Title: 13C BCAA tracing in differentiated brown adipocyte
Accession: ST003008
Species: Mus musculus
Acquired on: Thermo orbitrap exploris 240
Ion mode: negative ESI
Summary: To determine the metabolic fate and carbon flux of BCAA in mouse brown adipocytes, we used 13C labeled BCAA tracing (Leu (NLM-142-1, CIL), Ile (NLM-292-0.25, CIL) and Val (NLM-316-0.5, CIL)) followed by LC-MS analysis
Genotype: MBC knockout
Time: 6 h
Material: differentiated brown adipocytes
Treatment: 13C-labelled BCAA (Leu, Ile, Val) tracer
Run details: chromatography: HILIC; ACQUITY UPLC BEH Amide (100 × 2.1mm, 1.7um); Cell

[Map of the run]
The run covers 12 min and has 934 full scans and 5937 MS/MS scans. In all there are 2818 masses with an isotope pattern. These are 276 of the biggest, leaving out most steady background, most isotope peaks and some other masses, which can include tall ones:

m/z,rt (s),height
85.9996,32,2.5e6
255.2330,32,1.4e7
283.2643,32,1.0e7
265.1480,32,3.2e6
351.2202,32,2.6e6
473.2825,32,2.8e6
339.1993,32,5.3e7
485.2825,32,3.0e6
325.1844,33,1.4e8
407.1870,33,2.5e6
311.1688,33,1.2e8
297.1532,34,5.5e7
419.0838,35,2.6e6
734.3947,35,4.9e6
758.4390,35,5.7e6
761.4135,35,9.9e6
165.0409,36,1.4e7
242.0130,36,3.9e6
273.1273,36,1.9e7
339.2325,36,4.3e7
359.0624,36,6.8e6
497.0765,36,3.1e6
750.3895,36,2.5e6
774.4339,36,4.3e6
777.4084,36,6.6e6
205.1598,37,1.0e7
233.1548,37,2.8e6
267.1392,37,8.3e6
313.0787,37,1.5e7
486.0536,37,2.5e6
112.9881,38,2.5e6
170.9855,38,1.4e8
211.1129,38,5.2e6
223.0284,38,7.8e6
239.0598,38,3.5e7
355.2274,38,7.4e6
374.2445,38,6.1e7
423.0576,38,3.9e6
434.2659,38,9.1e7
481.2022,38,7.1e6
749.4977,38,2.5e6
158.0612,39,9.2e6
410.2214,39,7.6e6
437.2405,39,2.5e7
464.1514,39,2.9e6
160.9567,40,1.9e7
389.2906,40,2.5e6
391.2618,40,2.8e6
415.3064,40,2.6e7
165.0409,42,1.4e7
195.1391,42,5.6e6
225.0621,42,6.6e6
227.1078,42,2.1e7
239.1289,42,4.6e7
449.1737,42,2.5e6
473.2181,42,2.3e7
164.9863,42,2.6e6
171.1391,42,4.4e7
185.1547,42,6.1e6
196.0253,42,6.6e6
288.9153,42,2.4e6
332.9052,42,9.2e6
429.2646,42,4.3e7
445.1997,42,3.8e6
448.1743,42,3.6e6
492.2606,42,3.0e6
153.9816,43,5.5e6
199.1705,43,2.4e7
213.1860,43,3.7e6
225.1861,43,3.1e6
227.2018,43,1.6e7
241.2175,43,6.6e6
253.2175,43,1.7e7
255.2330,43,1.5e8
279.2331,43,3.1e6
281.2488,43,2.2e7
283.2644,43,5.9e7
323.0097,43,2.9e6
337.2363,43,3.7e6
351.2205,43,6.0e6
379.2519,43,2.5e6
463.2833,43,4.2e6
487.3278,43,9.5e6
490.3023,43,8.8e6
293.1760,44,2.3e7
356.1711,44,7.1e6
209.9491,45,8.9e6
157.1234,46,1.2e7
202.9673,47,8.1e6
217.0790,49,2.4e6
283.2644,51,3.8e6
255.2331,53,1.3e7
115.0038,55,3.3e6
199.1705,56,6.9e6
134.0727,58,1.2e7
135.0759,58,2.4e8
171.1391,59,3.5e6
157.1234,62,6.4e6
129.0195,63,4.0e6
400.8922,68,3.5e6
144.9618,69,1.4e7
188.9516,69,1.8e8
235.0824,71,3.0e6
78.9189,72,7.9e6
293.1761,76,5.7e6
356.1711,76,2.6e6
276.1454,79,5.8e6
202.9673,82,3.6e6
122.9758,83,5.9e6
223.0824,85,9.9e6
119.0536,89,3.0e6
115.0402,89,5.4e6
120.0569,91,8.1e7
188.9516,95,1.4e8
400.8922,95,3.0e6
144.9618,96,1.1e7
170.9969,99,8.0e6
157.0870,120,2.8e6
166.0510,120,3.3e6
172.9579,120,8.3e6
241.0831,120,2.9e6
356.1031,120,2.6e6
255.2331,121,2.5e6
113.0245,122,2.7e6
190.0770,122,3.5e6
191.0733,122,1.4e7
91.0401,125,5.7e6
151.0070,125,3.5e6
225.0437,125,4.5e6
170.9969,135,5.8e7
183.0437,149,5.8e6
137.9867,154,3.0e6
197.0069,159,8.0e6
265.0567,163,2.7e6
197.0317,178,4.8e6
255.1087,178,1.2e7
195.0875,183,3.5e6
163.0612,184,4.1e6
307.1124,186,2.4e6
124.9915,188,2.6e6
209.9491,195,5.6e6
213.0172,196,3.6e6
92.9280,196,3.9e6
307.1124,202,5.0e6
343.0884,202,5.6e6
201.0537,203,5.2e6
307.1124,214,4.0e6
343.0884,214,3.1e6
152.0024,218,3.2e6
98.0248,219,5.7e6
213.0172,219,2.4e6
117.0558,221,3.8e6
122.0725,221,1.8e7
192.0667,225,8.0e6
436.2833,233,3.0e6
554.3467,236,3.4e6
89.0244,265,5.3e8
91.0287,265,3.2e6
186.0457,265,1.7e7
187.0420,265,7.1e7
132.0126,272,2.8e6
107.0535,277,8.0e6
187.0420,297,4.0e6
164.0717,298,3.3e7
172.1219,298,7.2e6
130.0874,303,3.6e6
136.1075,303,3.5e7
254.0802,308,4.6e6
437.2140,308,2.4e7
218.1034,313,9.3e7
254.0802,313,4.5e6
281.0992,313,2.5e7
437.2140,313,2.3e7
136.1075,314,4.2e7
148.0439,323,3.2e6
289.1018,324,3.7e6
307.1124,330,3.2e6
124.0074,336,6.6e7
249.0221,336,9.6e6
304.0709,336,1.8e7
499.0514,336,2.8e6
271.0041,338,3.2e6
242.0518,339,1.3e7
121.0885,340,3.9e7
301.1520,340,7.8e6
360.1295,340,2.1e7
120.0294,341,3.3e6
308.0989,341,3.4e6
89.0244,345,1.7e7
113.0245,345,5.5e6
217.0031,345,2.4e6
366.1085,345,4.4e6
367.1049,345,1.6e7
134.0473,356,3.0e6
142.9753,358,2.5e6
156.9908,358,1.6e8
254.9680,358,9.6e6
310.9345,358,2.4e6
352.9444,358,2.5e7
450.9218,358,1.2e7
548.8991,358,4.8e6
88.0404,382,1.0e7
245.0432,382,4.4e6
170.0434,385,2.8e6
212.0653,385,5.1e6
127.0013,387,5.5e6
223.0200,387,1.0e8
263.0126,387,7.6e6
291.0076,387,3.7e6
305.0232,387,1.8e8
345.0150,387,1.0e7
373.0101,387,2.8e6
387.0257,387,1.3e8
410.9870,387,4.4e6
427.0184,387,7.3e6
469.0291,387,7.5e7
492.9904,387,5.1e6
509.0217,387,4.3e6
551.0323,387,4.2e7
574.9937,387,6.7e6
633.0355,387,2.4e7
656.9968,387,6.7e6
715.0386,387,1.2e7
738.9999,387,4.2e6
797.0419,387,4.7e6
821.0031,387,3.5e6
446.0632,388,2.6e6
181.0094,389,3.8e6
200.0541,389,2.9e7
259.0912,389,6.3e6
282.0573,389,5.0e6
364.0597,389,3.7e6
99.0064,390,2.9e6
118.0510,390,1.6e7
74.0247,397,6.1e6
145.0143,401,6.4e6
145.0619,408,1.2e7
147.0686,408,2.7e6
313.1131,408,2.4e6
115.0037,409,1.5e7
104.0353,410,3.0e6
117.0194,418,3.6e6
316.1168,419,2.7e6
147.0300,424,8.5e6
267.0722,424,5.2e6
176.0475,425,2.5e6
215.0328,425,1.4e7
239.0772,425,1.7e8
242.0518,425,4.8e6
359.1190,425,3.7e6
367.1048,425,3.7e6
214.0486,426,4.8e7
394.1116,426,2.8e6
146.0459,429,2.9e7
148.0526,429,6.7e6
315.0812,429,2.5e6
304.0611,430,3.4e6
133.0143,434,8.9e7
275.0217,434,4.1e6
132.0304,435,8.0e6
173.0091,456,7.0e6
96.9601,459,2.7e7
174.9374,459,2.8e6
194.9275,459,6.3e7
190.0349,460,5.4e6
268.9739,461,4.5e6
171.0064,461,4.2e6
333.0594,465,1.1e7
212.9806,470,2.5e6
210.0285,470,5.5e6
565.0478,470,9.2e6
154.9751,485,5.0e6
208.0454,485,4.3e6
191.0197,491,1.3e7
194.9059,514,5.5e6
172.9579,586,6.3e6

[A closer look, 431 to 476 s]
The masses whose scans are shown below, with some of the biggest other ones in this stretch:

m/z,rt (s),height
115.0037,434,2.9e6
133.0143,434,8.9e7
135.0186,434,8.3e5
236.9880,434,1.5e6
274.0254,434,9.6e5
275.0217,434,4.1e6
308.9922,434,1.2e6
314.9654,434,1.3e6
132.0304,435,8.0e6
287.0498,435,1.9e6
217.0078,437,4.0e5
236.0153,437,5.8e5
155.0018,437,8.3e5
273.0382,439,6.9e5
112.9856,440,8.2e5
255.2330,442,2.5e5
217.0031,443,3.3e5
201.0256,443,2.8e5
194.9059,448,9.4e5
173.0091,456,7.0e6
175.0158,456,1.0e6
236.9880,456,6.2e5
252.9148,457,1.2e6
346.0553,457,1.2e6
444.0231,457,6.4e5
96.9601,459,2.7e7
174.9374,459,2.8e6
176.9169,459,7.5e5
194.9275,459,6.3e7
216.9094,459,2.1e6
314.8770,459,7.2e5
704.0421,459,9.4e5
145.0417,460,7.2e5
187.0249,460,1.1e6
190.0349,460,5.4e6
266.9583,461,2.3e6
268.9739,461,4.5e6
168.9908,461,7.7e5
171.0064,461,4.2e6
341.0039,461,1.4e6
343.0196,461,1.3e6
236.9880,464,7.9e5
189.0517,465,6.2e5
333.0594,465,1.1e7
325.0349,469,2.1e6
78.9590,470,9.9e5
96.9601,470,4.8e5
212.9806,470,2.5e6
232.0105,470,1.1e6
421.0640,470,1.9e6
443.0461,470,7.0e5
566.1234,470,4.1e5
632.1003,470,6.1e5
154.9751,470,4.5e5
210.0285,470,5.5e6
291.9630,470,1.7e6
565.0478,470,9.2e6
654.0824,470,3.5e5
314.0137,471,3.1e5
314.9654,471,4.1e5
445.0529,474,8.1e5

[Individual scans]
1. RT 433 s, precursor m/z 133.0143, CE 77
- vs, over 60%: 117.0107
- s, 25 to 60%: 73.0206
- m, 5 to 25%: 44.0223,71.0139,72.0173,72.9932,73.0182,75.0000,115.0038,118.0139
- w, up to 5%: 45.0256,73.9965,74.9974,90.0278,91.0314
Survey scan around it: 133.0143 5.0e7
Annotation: Composition C4H5O5-; not identified further. Much of the strong signal is not assigned to this ion.

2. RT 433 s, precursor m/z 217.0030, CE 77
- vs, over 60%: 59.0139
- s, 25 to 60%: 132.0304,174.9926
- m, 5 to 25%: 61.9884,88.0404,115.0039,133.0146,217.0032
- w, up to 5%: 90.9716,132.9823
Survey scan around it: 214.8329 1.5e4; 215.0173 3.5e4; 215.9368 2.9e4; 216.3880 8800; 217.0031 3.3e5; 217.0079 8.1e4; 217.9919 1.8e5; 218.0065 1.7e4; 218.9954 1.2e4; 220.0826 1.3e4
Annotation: Mass differences fit C2H2O to 174.9926. Low-mass fragments fit 115.0039 C4H3O4-, 59.0139 C2H3O2-.

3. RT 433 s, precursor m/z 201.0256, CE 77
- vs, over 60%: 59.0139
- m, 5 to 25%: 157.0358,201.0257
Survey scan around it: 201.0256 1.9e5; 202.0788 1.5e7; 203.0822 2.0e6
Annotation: Formula candidates: C5H13O4S2- 0.09.

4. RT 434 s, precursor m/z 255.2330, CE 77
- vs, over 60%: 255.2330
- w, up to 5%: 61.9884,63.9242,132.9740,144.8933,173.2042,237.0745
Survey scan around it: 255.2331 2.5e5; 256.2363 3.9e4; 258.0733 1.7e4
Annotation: Ion formula probably C16H31O2-.

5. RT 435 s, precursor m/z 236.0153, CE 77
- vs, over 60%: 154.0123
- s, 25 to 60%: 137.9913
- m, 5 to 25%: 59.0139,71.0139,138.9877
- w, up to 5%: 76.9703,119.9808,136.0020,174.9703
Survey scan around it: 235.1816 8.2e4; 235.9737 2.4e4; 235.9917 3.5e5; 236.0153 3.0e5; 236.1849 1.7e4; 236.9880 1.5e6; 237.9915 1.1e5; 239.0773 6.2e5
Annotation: Probably not a sample metabolite as such: salt cluster ion, C6H6NO4F3Na-. The spectrum may be mixed.

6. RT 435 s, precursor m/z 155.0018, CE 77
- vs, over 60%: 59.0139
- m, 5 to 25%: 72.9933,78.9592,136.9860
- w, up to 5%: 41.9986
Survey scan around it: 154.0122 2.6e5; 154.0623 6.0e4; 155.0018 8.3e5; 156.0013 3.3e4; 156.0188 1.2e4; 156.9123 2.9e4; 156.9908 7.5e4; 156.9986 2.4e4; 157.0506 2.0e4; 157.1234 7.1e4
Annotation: Likely inorganic or metal-containing ion. A better scan would help confirm this.

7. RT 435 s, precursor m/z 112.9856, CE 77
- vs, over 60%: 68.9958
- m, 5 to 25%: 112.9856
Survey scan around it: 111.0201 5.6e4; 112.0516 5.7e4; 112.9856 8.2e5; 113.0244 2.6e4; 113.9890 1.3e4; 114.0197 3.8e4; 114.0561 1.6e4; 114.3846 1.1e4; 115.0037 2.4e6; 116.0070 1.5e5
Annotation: [M-H]- of C2HF3O2, probably Trifluoroacetic acid, O=C(O)C(F)(F)F.
Peak assignments:
- 68.9958 CF3- (loss of CO2)
- 112.9856 C2F3O2- precursor
Possible structures for C2HF3O2 [M-H]- (probability):
- Trifluoroacetic acid, O=C(O)C(F)(F)F 0.82
- none of these 0.18

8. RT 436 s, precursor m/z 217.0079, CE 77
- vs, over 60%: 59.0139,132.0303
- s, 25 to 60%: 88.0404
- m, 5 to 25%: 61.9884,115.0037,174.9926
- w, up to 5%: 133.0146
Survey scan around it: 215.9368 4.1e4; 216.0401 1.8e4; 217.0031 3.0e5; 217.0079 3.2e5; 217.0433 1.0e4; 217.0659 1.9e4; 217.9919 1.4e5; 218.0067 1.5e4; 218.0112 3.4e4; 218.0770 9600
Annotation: No annotation. The spectrum may be mixed.

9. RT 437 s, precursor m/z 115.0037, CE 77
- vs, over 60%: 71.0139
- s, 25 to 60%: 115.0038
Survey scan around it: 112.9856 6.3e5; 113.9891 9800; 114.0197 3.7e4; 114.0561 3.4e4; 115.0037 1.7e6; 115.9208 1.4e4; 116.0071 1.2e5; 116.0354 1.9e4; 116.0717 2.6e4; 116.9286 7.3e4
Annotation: [M-H]- of C4H4O4, probably Fumaric acid, O=C(O)C=CC(=O)O.
Peak assignments:
- 71.0139 C3H3O2- (loss of CO2)
- 115.0038 C4H3O4- precursor
Possible structures for C4H4O4 [M-H]- (probability):
- Fumaric acid, O=C(O)C=CC(=O)O 0.81
- none of these 0.19

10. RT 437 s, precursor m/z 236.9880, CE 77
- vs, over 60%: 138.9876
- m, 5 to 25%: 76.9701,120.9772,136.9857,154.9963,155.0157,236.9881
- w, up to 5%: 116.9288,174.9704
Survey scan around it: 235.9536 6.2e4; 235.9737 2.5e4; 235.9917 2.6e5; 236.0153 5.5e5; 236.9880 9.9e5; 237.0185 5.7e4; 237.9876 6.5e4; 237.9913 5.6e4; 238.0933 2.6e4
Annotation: Likely inorganic or metal-containing ion.

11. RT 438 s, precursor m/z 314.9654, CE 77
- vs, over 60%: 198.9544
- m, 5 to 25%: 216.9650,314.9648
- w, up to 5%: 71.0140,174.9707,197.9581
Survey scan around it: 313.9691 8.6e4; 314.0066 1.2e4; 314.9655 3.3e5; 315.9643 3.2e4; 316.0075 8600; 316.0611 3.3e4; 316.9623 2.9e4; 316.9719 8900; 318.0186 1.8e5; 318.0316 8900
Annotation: Likely inorganic or metal-containing ion.

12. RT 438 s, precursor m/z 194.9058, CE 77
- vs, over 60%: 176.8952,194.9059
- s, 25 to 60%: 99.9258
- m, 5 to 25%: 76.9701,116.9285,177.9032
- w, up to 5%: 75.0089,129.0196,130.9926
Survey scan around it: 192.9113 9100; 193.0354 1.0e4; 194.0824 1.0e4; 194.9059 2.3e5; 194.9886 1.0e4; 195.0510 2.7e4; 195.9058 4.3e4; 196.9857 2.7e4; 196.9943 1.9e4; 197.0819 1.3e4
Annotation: Likely inorganic or metal-containing ion.

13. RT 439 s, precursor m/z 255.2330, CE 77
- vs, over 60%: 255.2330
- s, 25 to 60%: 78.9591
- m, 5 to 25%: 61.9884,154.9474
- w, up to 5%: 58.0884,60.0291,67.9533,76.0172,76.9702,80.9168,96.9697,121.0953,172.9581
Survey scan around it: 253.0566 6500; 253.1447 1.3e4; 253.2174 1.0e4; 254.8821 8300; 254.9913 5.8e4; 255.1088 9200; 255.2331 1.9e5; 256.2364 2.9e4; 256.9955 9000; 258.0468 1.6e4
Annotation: Composition C16H31O2-; not identified further.

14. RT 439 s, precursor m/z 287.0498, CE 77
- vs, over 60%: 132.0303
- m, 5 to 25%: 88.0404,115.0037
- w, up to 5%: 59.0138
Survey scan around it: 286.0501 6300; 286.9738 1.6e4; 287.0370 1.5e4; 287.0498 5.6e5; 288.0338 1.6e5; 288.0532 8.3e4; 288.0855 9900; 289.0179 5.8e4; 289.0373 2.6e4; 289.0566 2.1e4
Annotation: Low-mass fragments fit 115.0037 C4H3O4-, 88.0404 C3H6NO2-.

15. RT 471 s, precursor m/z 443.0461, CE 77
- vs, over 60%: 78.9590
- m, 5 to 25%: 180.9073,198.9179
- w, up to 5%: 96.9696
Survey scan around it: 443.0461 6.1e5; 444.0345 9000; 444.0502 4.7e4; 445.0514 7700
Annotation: Likely inorganic or metal-containing ion.

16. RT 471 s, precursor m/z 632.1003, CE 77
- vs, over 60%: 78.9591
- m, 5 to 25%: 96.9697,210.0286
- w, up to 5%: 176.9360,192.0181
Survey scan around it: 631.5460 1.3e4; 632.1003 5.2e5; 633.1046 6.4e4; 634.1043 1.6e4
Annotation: Likely inorganic or metal-containing ion.

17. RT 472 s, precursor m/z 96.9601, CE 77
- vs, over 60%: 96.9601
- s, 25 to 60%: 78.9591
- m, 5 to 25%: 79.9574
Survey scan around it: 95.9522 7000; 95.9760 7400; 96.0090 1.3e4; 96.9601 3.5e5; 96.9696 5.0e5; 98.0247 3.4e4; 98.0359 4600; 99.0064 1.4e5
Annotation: Likely inorganic or metal-containing ion. A better scan would help confirm this. The spectrum may be mixed.

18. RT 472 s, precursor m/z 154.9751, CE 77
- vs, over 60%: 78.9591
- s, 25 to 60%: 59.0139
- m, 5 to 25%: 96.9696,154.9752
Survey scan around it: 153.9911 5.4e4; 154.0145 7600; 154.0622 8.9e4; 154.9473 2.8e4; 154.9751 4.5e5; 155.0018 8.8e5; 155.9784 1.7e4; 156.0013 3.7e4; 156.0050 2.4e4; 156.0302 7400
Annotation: [M-H]- of C2H5O6P, probably 2-Phosphoglycolic Acid, O=C(O)COP(=O)(O)O. The spectrum may be mixed.
Peak assignments:
- 59.0139 C2H3O2- acetate or sugar cross-ring ion
- 78.9591 O3P- metaphosphate
- 96.9696 H2O4P- dihydrogen phosphate
- 154.9752 C2H4O6P- precursor
Possible structures for C2H5O6P [M-H]- (probability):
- 2-Phosphoglycolic Acid, O=C(O)COP(=O)(O)O 0.81
- none of these 0.19

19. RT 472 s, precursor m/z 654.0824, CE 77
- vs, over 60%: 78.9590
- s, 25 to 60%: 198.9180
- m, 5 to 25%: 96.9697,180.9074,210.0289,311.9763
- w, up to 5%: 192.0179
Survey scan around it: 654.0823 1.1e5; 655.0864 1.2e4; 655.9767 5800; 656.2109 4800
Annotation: Likely inorganic or metal-containing ion.

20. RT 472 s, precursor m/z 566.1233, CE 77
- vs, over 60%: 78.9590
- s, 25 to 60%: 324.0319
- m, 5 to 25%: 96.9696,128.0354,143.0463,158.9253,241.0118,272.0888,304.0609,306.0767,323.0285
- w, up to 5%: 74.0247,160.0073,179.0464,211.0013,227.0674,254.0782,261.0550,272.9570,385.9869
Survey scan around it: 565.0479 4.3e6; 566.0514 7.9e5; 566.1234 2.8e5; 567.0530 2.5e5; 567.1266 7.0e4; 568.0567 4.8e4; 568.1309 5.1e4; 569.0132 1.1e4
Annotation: Low-mass fragments fit 143.0463 C5H7N2O3-, 128.0354 C5H6NO3-. The spectrum may be mixed.

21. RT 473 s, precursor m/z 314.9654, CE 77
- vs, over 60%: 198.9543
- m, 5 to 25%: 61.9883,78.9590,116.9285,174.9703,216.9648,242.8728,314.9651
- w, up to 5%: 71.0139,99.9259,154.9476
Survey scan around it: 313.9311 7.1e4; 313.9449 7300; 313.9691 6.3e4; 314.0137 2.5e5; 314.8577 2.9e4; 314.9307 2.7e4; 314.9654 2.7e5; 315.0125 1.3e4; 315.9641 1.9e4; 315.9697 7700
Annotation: Likely inorganic or metal-containing ion.

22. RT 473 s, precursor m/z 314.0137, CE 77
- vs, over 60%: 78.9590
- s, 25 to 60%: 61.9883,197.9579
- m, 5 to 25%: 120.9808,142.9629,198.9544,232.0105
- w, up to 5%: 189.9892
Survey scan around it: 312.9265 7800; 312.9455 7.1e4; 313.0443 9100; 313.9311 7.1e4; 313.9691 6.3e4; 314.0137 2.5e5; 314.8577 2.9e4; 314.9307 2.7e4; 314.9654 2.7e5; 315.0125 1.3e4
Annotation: Likely inorganic or metal-containing ion.

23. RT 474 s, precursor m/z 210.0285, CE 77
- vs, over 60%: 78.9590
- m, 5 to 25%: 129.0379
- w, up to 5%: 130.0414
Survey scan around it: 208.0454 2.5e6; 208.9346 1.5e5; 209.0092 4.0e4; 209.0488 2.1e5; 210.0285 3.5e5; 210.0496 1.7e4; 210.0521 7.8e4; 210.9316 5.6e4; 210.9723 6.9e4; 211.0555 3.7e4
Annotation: [M-H]- of C4H10N3O5P, probably Phosphocreatine, CN(CC(=O)O)C(=N)NP(=O)(O)O.
Peak assignments:
- 78.9590 O3P- metaphosphate
Possible structures for C4H10N3O5P [M-H]- (probability):
- Phosphocreatine, CN(CC(=O)O)C(=N)NP(=O)(O)O 0.83
- none of these 0.17

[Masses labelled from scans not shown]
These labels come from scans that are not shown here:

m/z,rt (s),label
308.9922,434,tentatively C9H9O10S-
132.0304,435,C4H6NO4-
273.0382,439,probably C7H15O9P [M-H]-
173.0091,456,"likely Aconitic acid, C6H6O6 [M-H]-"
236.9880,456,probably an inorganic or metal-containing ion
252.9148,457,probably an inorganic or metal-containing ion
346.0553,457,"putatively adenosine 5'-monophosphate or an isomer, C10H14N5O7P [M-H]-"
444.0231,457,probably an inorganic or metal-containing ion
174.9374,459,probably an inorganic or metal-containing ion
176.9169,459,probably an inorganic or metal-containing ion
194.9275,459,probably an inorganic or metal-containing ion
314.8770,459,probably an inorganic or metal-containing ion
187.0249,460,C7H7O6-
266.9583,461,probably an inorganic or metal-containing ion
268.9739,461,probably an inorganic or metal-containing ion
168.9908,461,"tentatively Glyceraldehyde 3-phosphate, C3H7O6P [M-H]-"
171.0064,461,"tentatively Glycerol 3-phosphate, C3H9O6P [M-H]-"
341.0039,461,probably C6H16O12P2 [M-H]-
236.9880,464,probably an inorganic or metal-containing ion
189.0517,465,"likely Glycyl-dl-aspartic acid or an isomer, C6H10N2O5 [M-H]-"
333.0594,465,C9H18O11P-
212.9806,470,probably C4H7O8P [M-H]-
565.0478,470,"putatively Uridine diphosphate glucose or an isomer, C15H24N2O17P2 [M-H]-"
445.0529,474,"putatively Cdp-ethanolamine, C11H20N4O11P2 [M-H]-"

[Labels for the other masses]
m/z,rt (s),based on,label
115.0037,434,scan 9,"likely Fumaric acid, C4H4O4 [M-H]-"
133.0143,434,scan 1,probably C4H5O5- (the spectrum may be mixed)
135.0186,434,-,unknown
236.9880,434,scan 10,probably an inorganic or metal-containing ion
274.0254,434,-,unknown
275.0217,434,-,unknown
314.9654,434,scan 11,probably an inorganic or metal-containing ion
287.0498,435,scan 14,unknown
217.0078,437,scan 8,unknown
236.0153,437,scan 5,probably a salt cluster ion
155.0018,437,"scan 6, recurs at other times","probably an inorganic or metal-containing ion (perhaps background, or a peak's tail)"
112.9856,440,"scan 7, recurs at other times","likely Trifluoroacetic acid, C2HF3O2 [M-H]-, usually a lab contaminant (perhaps background, or a peak's tail)"
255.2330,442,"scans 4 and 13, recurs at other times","tentatively C16H31O2- (perhaps background, or a peak's tail)"
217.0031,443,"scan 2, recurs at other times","unknown (perhaps background, or a peak's tail)"
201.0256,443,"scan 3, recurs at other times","unknown (perhaps background, or a peak's tail)"
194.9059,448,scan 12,probably an inorganic or metal-containing ion
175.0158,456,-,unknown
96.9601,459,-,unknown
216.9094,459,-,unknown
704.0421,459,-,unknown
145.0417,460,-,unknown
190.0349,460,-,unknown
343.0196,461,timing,probably [2M-H]- of the molecule that gives 171.0064 (tentatively Glycerol 3-phosphate)
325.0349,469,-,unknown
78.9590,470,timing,probably an in-source fragment of the molecule that gives 210.0285 (likely Phosphocreatine)
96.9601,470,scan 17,probably an inorganic or metal-containing ion
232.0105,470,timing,probably [M+Na-2H]- of the molecule that gives 210.0285 (likely Phosphocreatine)
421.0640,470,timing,probably [2M-H]- of the molecule that gives 210.0285 (likely Phosphocreatine)
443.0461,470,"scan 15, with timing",probably [2M+Na-2H]- of the molecule that gives 210.0285 (likely Phosphocreatine)
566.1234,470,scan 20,unknown
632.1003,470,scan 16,probably an inorganic or metal-containing ion
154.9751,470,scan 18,"likely 2-Phosphoglycolic Acid, C2H5O6P [M-H]- (the spectrum may be mixed)"
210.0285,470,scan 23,"likely Phosphocreatine, C4H10N3O5P [M-H]-"
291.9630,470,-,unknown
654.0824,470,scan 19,probably an inorganic or metal-containing ion
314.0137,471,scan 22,probably an inorganic or metal-containing ion
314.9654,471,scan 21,probably an inorganic or metal-containing ion

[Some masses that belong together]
- At 461 s, 2 masses probably come from one molecule, tentatively Glycerol 3-phosphate (C3H9O6P): 171.0064 [M-H]- and 343.0196 [2M-H]-.
- At 470 s, 5 masses probably come from one molecule, likely Phosphocreatine (C4H10N3O5P): 210.0285 [M-H]-, 232.0105 [M+Na-2H]-, 421.0640 [2M-H]-, 443.0461 [2M+Na-2H]- and 78.9590 fragment.